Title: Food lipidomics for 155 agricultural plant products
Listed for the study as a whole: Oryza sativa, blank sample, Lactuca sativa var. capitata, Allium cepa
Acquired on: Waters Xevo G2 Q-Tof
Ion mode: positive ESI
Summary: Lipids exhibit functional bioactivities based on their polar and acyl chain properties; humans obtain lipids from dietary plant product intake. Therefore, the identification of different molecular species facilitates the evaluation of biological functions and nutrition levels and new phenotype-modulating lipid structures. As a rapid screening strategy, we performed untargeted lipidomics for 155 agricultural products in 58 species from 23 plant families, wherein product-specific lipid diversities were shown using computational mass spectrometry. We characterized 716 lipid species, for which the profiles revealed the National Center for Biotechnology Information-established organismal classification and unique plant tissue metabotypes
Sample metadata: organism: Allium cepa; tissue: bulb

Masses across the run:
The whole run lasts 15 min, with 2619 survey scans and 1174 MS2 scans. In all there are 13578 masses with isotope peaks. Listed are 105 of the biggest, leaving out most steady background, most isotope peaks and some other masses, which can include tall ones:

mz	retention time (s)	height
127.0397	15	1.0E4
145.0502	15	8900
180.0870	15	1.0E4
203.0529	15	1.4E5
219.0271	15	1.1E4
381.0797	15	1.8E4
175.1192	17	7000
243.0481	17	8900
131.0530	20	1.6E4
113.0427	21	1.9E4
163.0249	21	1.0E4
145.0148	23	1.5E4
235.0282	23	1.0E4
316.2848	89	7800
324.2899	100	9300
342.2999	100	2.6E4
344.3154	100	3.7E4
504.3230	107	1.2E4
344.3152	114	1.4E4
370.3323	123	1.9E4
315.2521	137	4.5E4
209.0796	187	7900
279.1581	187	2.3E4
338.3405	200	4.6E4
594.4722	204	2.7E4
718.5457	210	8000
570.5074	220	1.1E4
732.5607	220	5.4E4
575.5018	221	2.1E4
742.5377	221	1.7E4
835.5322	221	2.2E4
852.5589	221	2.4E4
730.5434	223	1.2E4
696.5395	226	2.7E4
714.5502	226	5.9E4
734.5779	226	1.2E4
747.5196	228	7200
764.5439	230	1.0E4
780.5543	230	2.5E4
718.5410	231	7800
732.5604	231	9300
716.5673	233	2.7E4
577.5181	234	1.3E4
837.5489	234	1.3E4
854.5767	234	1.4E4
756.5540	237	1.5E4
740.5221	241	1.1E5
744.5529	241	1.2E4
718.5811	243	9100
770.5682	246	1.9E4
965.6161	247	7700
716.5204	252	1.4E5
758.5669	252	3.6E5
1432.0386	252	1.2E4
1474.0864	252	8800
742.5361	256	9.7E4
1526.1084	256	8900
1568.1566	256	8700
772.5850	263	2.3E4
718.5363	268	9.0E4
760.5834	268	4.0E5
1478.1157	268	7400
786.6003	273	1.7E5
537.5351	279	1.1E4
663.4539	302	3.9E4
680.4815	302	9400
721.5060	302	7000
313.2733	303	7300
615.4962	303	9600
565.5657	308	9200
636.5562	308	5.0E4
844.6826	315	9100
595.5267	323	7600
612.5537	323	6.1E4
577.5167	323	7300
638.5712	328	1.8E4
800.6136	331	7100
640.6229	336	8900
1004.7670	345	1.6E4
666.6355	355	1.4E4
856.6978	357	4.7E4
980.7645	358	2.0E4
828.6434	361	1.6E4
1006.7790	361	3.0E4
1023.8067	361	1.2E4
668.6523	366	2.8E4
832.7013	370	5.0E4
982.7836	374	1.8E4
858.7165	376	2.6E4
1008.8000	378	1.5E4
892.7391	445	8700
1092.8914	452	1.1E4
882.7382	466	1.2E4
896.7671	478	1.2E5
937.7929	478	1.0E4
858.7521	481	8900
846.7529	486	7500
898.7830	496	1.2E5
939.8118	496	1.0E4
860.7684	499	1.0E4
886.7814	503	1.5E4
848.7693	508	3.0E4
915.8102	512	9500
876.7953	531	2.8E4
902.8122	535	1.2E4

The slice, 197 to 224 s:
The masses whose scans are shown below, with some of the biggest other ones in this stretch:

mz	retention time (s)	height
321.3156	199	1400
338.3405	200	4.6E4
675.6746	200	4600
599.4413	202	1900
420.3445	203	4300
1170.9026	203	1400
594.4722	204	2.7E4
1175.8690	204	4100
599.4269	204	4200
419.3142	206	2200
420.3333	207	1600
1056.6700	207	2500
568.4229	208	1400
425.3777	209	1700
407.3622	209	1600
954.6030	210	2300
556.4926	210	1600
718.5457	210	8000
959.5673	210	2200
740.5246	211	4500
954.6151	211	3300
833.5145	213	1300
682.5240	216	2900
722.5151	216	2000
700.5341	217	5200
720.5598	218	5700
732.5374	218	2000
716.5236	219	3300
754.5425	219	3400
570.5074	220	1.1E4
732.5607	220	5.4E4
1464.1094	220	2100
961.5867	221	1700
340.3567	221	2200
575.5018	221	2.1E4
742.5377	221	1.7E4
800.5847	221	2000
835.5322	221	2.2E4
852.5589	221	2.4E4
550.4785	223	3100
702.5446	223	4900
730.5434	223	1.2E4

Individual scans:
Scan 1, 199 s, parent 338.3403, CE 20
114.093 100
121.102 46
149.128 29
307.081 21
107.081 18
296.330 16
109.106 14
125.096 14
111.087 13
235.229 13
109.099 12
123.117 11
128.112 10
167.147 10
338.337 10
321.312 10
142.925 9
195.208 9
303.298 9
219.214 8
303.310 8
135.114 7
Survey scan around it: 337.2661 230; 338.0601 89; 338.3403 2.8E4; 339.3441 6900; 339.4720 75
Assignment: Composition C22H44NO+; not identified further.
Assigned peaks: 114.093 C6H12NO+ | 121.102 C9H13+ | 123.117 C9H15+ | 125.096 C8H13O+ | 296.330 C20H42N+ (loss of C2H2O)

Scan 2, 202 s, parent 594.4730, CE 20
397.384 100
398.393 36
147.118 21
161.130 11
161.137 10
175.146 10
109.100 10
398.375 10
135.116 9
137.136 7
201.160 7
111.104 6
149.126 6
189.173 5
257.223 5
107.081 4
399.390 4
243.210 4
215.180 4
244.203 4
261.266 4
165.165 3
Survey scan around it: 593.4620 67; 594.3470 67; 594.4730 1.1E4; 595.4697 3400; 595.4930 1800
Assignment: Daucosterol, CCC(CCC(C)C1CCC2C3CC=C4CC(OC5OC(CO)C(O)C(O)C5O)CCC4(C)C3CCC12C)C(C)C or a close isomer (C35H60O6, [M+NH4]+).
Chance of each structure for C35H60O6 [M+NH4]+: 45% Daucosterol, CCC(CCC(C)C1CCC2C3CC=C4CC(OC5OC(CO)C(O)C(O)C5O)CCC4(C)C3CCC12C)C(C)C | 8% CCC(CCC(C)C1CCC2(C)C3CC=C4CC(OC5OC(CO)C(O)C(O)C5O)CCC4C3CCC12C)C(C)C | 6% CCC(CCC(C)C1CCC2C3CC=C4C(OC5OC(CO)C(O)C(O)C5O)CCCC4(C)C3CCC12C)C(C)C | 4% CCC(CCC(C)C1CCC2C3CC=C4CC(OC5OC(OC)C(O)C(O)C5O)CCC4(C)C3CCC12C)C(C)C | 37% other
Assigned peaks: 135.116 C10H15+ | 147.118 C11H15+ | 397.384 C29H49+

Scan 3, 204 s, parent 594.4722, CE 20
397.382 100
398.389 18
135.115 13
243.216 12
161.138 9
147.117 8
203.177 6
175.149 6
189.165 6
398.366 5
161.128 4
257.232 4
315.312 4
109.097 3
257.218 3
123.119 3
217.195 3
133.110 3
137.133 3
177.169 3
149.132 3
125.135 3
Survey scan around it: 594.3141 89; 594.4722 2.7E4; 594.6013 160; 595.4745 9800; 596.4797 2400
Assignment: C35H64NO6+; most likely C35H60O6 as [M+NH4]+. No structure assigned.
Assigned peaks: 147.117 C11H15+ | 175.149 C13H19+ | 189.165 C14H21+ | 397.382 C29H49+ | 398.366 C24H48NO3+

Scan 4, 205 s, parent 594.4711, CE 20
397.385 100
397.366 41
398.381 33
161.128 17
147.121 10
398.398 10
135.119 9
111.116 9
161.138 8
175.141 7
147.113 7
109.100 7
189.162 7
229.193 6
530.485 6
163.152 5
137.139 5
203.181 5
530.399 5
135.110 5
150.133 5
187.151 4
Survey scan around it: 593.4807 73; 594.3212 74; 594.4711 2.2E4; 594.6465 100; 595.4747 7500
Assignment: Composition C35H64NO6+; not identified further.
Assigned peaks: 109.100 C8H13+ | 111.116 C8H15+ | 397.366 C25H49O3+ | 397.385 C29H49+ | 398.381 C28H48N+ | 398.398 C25H52NO2+

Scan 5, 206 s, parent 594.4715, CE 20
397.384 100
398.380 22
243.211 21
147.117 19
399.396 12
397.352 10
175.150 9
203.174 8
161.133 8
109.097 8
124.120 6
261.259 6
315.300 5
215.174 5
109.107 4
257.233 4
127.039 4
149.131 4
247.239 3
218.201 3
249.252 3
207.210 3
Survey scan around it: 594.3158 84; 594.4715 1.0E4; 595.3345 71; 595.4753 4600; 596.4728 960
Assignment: Composition C35H64NO6+; not identified further.
Assigned peaks: 127.039 C6H7O3+ | 147.117 C11H15+ | 161.133 C12H17+ | 175.150 C13H19+ | 243.211 C18H27+ | 261.259 C19H33+ | 397.384 C29H49+ | 398.380 C28H48N+ | 399.396 C29H51+

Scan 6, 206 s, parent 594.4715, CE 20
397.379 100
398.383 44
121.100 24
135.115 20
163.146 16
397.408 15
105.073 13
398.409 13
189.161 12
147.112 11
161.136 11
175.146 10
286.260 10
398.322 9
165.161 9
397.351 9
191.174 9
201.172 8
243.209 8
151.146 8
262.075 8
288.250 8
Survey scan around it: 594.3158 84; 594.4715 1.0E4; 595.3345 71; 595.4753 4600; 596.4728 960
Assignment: Composition C35H64NO6+; not identified further. This scan alone may not settle the call.

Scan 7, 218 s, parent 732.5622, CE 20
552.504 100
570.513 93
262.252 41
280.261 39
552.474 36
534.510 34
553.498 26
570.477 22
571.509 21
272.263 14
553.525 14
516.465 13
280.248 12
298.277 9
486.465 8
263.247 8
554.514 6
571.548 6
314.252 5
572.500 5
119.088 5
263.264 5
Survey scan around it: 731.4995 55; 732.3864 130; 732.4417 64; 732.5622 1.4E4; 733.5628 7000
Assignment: Composition C40H78NO10+; not identified further.
Assigned peaks: 262.252 C18H32N+ | 516.465 C30H62NO5+ | 553.498 C38H65O2+ | 554.514 C34H68NO4+ | 570.477 C33H64NO6+ | 570.513 C34H68NO5+ | 571.509 C38H67O3+ | 571.548 C39H71O2+

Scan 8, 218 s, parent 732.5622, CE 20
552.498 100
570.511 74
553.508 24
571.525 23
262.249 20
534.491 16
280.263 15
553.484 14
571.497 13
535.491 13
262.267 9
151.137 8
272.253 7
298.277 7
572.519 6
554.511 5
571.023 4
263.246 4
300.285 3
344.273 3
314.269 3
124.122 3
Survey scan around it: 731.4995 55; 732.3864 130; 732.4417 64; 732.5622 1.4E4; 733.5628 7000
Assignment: C40H78NO10+; most likely C40H77NO10 as [M+H]+. No structure assigned. Likely class: Sphingolipids.
Assigned peaks: 280.263 C18H34NO+ | 534.491 C34H64NO3+ | 535.491 C38H63O+ | 552.498 C34H66NO4+ | 553.484 C34H65O5+ | 570.511 C34H68NO5+

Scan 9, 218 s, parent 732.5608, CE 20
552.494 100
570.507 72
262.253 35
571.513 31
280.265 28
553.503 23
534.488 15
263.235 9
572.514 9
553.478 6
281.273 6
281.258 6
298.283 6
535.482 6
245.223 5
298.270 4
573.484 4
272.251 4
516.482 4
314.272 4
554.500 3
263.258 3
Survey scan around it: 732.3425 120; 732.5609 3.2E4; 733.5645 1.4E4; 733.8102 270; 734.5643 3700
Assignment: C40H78NO10+; most likely C40H77NO10 as [M+H]+. No structure assigned. Likely class: Sphingolipids.
Assigned peaks: 262.253 C18H32N+ | 263.235 C18H31O+ | 280.265 C18H34NO+ | 534.488 C34H64NO3+ | 552.494 C34H66NO4+ | 553.503 C38H65O2+ | 570.507 C34H68NO5+ | 573.484 C37H65O4+

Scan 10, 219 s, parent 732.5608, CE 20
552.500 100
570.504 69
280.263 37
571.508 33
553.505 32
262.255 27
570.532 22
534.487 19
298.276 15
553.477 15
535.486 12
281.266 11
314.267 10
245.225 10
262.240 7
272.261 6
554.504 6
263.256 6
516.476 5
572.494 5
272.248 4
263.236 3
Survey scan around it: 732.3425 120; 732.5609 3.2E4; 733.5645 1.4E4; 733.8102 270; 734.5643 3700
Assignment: C40H78NO10+; most likely C40H77NO10 as [M+H]+. No structure assigned. Likely class: Sphingolipids.
Assigned peaks: 245.225 C18H29+ | 262.240 C14H32NO3+ | 272.261 C16H34NO2+ | 280.263 C18H34NO+ | 298.276 C18H36NO2+ | 314.267 C18H36NO3+ | 534.487 C34H64NO3+ | 535.486 C38H63O+ | 552.500 C34H66NO4+

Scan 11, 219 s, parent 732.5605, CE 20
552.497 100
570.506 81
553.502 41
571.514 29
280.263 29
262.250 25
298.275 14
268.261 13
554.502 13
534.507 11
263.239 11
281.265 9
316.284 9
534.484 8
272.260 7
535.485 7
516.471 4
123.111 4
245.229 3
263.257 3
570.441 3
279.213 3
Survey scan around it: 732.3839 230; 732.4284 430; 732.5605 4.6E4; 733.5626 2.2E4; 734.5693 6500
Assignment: C40H78NO10+; most likely C40H77NO10 as [M+H]+. No structure assigned.
Assigned peaks: 272.260 C16H34NO2+ | 280.263 C18H34NO+ | 298.275 C18H36NO2+ | 316.284 C18H38NO3+ | 534.484 C34H64NO3+ | 534.507 C38H64N+ | 535.485 C38H63O+ | 552.497 C34H66NO4+ | 570.506 C34H68NO5+

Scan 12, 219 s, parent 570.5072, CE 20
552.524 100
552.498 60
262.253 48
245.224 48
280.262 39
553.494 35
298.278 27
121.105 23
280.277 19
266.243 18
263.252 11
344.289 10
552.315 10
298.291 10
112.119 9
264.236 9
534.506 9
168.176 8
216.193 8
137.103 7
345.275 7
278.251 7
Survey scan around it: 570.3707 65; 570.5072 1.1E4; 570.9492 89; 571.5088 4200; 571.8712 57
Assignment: Appears at about the same time as scan 8, whose fragments include this mass, so it may be a piece broken off in the ion source. From this scan alone: Tentative composition C34H68NO5+.

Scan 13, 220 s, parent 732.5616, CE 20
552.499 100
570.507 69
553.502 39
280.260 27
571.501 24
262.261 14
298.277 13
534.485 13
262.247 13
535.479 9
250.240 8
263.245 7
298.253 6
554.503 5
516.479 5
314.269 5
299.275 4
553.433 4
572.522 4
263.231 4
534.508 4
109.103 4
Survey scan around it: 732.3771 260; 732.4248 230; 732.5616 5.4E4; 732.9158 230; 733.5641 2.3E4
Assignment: C40H78NO10+; most likely C40H77NO10 as [M+H]+. No structure assigned.
Assigned peaks: 298.253 C21H32N+ | 299.275 C22H35+ | 314.269 C18H36NO3+ | 534.485 C34H64NO3+ | 552.499 C34H66NO4+ | 553.433 C29H61O9+ | 570.507 C34H68NO5+ | 572.522 C34H70NO5+

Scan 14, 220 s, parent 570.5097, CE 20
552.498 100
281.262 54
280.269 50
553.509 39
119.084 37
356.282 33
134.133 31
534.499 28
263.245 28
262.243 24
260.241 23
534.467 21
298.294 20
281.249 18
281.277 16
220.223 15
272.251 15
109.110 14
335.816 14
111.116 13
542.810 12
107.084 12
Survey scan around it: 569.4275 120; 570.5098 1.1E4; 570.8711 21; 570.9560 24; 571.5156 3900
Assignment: Appears at about the same time as scan 8, which has this ion among its fragments, so it may be a piece formed before the scan. Going by this scan only: Tentative composition C34H68NO5+. This scan alone may not settle the call. Much of the strong signal is not assigned to this ion.

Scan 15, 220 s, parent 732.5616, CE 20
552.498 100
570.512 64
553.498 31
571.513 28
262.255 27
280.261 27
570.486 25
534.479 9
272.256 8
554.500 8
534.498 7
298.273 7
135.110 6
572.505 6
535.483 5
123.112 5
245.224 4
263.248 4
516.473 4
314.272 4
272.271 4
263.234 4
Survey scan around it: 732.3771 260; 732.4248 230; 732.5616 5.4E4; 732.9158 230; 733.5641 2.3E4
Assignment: C40H78NO10+; most likely C40H77NO10 as [M+H]+. No structure assigned. This scan alone may not settle the call.
Assigned peaks: 262.255 C18H32N+ | 272.256 C16H34NO2+ | 280.261 C18H34NO+ | 298.273 C18H36NO2+ | 535.483 C38H63O+ | 552.498 C34H66NO4+ | 553.498 C38H65O2+ | 570.486 C37H64NO3+ | 570.512 C34H68NO5+ | 572.505 C37H66NO3+

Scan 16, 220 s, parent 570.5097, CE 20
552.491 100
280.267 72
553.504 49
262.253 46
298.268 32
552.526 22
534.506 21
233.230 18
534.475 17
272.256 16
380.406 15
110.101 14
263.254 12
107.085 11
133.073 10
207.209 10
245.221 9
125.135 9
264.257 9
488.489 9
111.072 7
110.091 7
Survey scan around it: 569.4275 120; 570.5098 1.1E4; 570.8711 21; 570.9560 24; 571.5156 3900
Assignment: Elutes with scan 8, whose fragments include this mass, so it may be a piece formed before the scan. From this scan alone: Tentative composition C34H68NO5+.

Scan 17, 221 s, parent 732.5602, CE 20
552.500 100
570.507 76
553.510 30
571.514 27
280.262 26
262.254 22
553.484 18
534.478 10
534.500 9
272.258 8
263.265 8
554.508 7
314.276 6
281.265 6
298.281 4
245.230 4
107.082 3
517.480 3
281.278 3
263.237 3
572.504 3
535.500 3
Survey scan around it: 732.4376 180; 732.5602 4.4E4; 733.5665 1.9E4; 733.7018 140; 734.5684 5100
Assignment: C40H78NO10+; most likely C40H77NO10 as [M+H]+. No structure assigned. Likely class: Sphingolipids.
Assigned peaks: 262.254 C18H32N+ | 272.258 C16H34NO2+ | 280.262 C18H34NO+ | 552.500 C34H66NO4+ | 553.484 C34H65O5+ | 570.507 C34H68NO5+

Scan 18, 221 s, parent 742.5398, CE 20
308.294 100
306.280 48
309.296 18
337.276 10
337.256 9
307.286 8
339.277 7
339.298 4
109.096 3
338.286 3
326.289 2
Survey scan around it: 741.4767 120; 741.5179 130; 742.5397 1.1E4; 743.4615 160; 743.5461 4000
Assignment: C41H77NO8P+; most likely C41H76NO8P as [M+H]+. No structure assigned.
Assigned peaks: 306.280 C20H36NO+ | 308.294 C20H38NO+ | 337.276 C21H37O3+

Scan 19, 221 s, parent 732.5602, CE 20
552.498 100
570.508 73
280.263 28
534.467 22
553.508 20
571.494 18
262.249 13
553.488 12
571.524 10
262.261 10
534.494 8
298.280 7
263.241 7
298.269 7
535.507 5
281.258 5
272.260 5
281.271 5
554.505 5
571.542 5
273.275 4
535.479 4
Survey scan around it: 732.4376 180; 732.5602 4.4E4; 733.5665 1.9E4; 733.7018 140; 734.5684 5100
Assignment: C40H78NO10+; most likely C40H77NO10 as [M+H]+. No structure assigned. Likely class: Sphingolipids.
Assigned peaks: 272.260 C16H34NO2+ | 280.263 C18H34NO+ | 535.507 C35H67O3+ | 552.498 C34H66NO4+ | 570.508 C34H68NO5+ | 571.494 C34H67O6+ | 571.542 C39H71O2+

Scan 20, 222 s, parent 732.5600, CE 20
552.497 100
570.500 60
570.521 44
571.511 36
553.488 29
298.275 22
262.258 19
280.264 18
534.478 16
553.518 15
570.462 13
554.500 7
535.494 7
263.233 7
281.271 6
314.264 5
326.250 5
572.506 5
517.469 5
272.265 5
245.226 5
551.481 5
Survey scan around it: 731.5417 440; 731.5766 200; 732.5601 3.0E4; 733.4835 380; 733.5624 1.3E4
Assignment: Likely the lipid HexCer 34:1;O4 (C40H77NO10, [M+H]+).
Assigned peaks: 245.226 C18H29+ | 280.264 C18H34NO+ | 298.275 C18H36NO2+ | 326.250 C22H32NO+ | 551.481 C38H63O2+ | 552.497 C34H66NO4+ | 553.518 C35H69O4+ | 571.511 C38H67O3+

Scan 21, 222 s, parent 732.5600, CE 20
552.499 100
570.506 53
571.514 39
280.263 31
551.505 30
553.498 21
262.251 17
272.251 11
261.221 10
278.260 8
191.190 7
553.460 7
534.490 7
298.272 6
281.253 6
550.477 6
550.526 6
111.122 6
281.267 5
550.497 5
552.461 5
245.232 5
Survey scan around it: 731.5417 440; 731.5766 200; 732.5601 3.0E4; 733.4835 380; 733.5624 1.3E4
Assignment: C40H78NO10+; most likely C40H77NO10 as [M+H]+. No structure assigned.
Assigned peaks: 261.221 C18H29O+ | 262.251 C18H32N+ | 280.263 C18H34NO+ | 298.272 C18H36NO2+ | 534.490 C34H64NO3+ | 550.497 C38H64NO+ | 551.505 C35H67O4+ | 552.461 C33H62NO5+ | 552.499 C34H66NO4+ | 553.460 C37H61O3+ | 553.498 C38H65O2+ | 570.506 C34H68NO5+

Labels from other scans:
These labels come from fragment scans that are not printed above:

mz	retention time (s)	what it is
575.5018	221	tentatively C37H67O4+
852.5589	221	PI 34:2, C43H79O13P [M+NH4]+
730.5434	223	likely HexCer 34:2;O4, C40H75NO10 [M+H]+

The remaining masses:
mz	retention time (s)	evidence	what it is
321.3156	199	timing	probably [M+H-NH3]+ of the molecule that gives 338.3405 (C22H43NO)
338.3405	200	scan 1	C22H44NO+, which with 675.6746 and 321.3156 fits [M+H]+ of C22H43NO
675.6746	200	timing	probably [2M+H]+ of the molecule that gives 338.3405 (C22H43NO)
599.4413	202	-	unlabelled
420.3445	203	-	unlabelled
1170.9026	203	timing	probably [2M+NH4]+ of the molecule that gives 594.4722 (Daucosterol or an isomer)
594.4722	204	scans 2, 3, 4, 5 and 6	Daucosterol or an isomer, C35H60O6 [M+NH4]+
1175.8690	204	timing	probably [2M+Na]+ of the molecule that gives 594.4722 (Daucosterol or an isomer)
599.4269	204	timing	probably [M+Na]+ of the molecule that gives 594.4722 (Daucosterol or an isomer)
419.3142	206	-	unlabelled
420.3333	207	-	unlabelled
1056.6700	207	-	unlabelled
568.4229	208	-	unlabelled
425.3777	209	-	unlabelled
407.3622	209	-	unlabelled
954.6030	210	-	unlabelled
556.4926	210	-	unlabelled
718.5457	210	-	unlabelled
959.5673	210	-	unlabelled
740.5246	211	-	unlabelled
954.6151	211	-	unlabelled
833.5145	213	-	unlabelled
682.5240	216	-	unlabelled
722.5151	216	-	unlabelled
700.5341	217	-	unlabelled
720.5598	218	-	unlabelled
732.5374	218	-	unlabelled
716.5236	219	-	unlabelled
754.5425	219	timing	probably [M+Na]+ of the molecule that gives 732.5607 (likely HexCer 34:1;O4)
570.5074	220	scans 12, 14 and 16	tentatively C34H68NO5+
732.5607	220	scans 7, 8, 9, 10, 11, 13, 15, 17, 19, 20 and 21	likely HexCer 34:1;O4, C40H77NO10 [M+H]+
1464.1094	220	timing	probably [2M+H]+ of the molecule that gives 732.5607 (likely HexCer 34:1;O4)
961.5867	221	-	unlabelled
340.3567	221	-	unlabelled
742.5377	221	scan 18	probably C41H76NO8P [M+H]+
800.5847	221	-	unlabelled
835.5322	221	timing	probably [M+H]+ of the molecule that gives 852.5589 (PI 34:2)
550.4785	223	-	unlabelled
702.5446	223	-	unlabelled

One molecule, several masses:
- At 200 s, 3 masses probably come from one molecule, C22H43NO: 338.3405 [M+H]+, 675.6746 [2M+H]+ and 321.3156 [M+H-NH3]+.
- At 204 s, 4 masses probably come from one molecule, Daucosterol or an isomer (C35H60O6): 594.4722 [M+NH4]+, 599.4269 [M+Na]+, 1175.8690 [2M+Na]+ and 1170.9026 [2M+NH4]+.
- At 220 s, 3 masses probably come from one molecule, likely HexCer 34:1;O4 (C40H77NO10): 732.5607 [M+H]+, 754.5425 [M+Na]+ and 1464.1094 [2M+H]+.
- At 221 s, 2 masses probably come from one molecule, PI 34:2 (C43H79O13P): 852.5589 [M+NH4]+ and 835.5322 [M+H]+.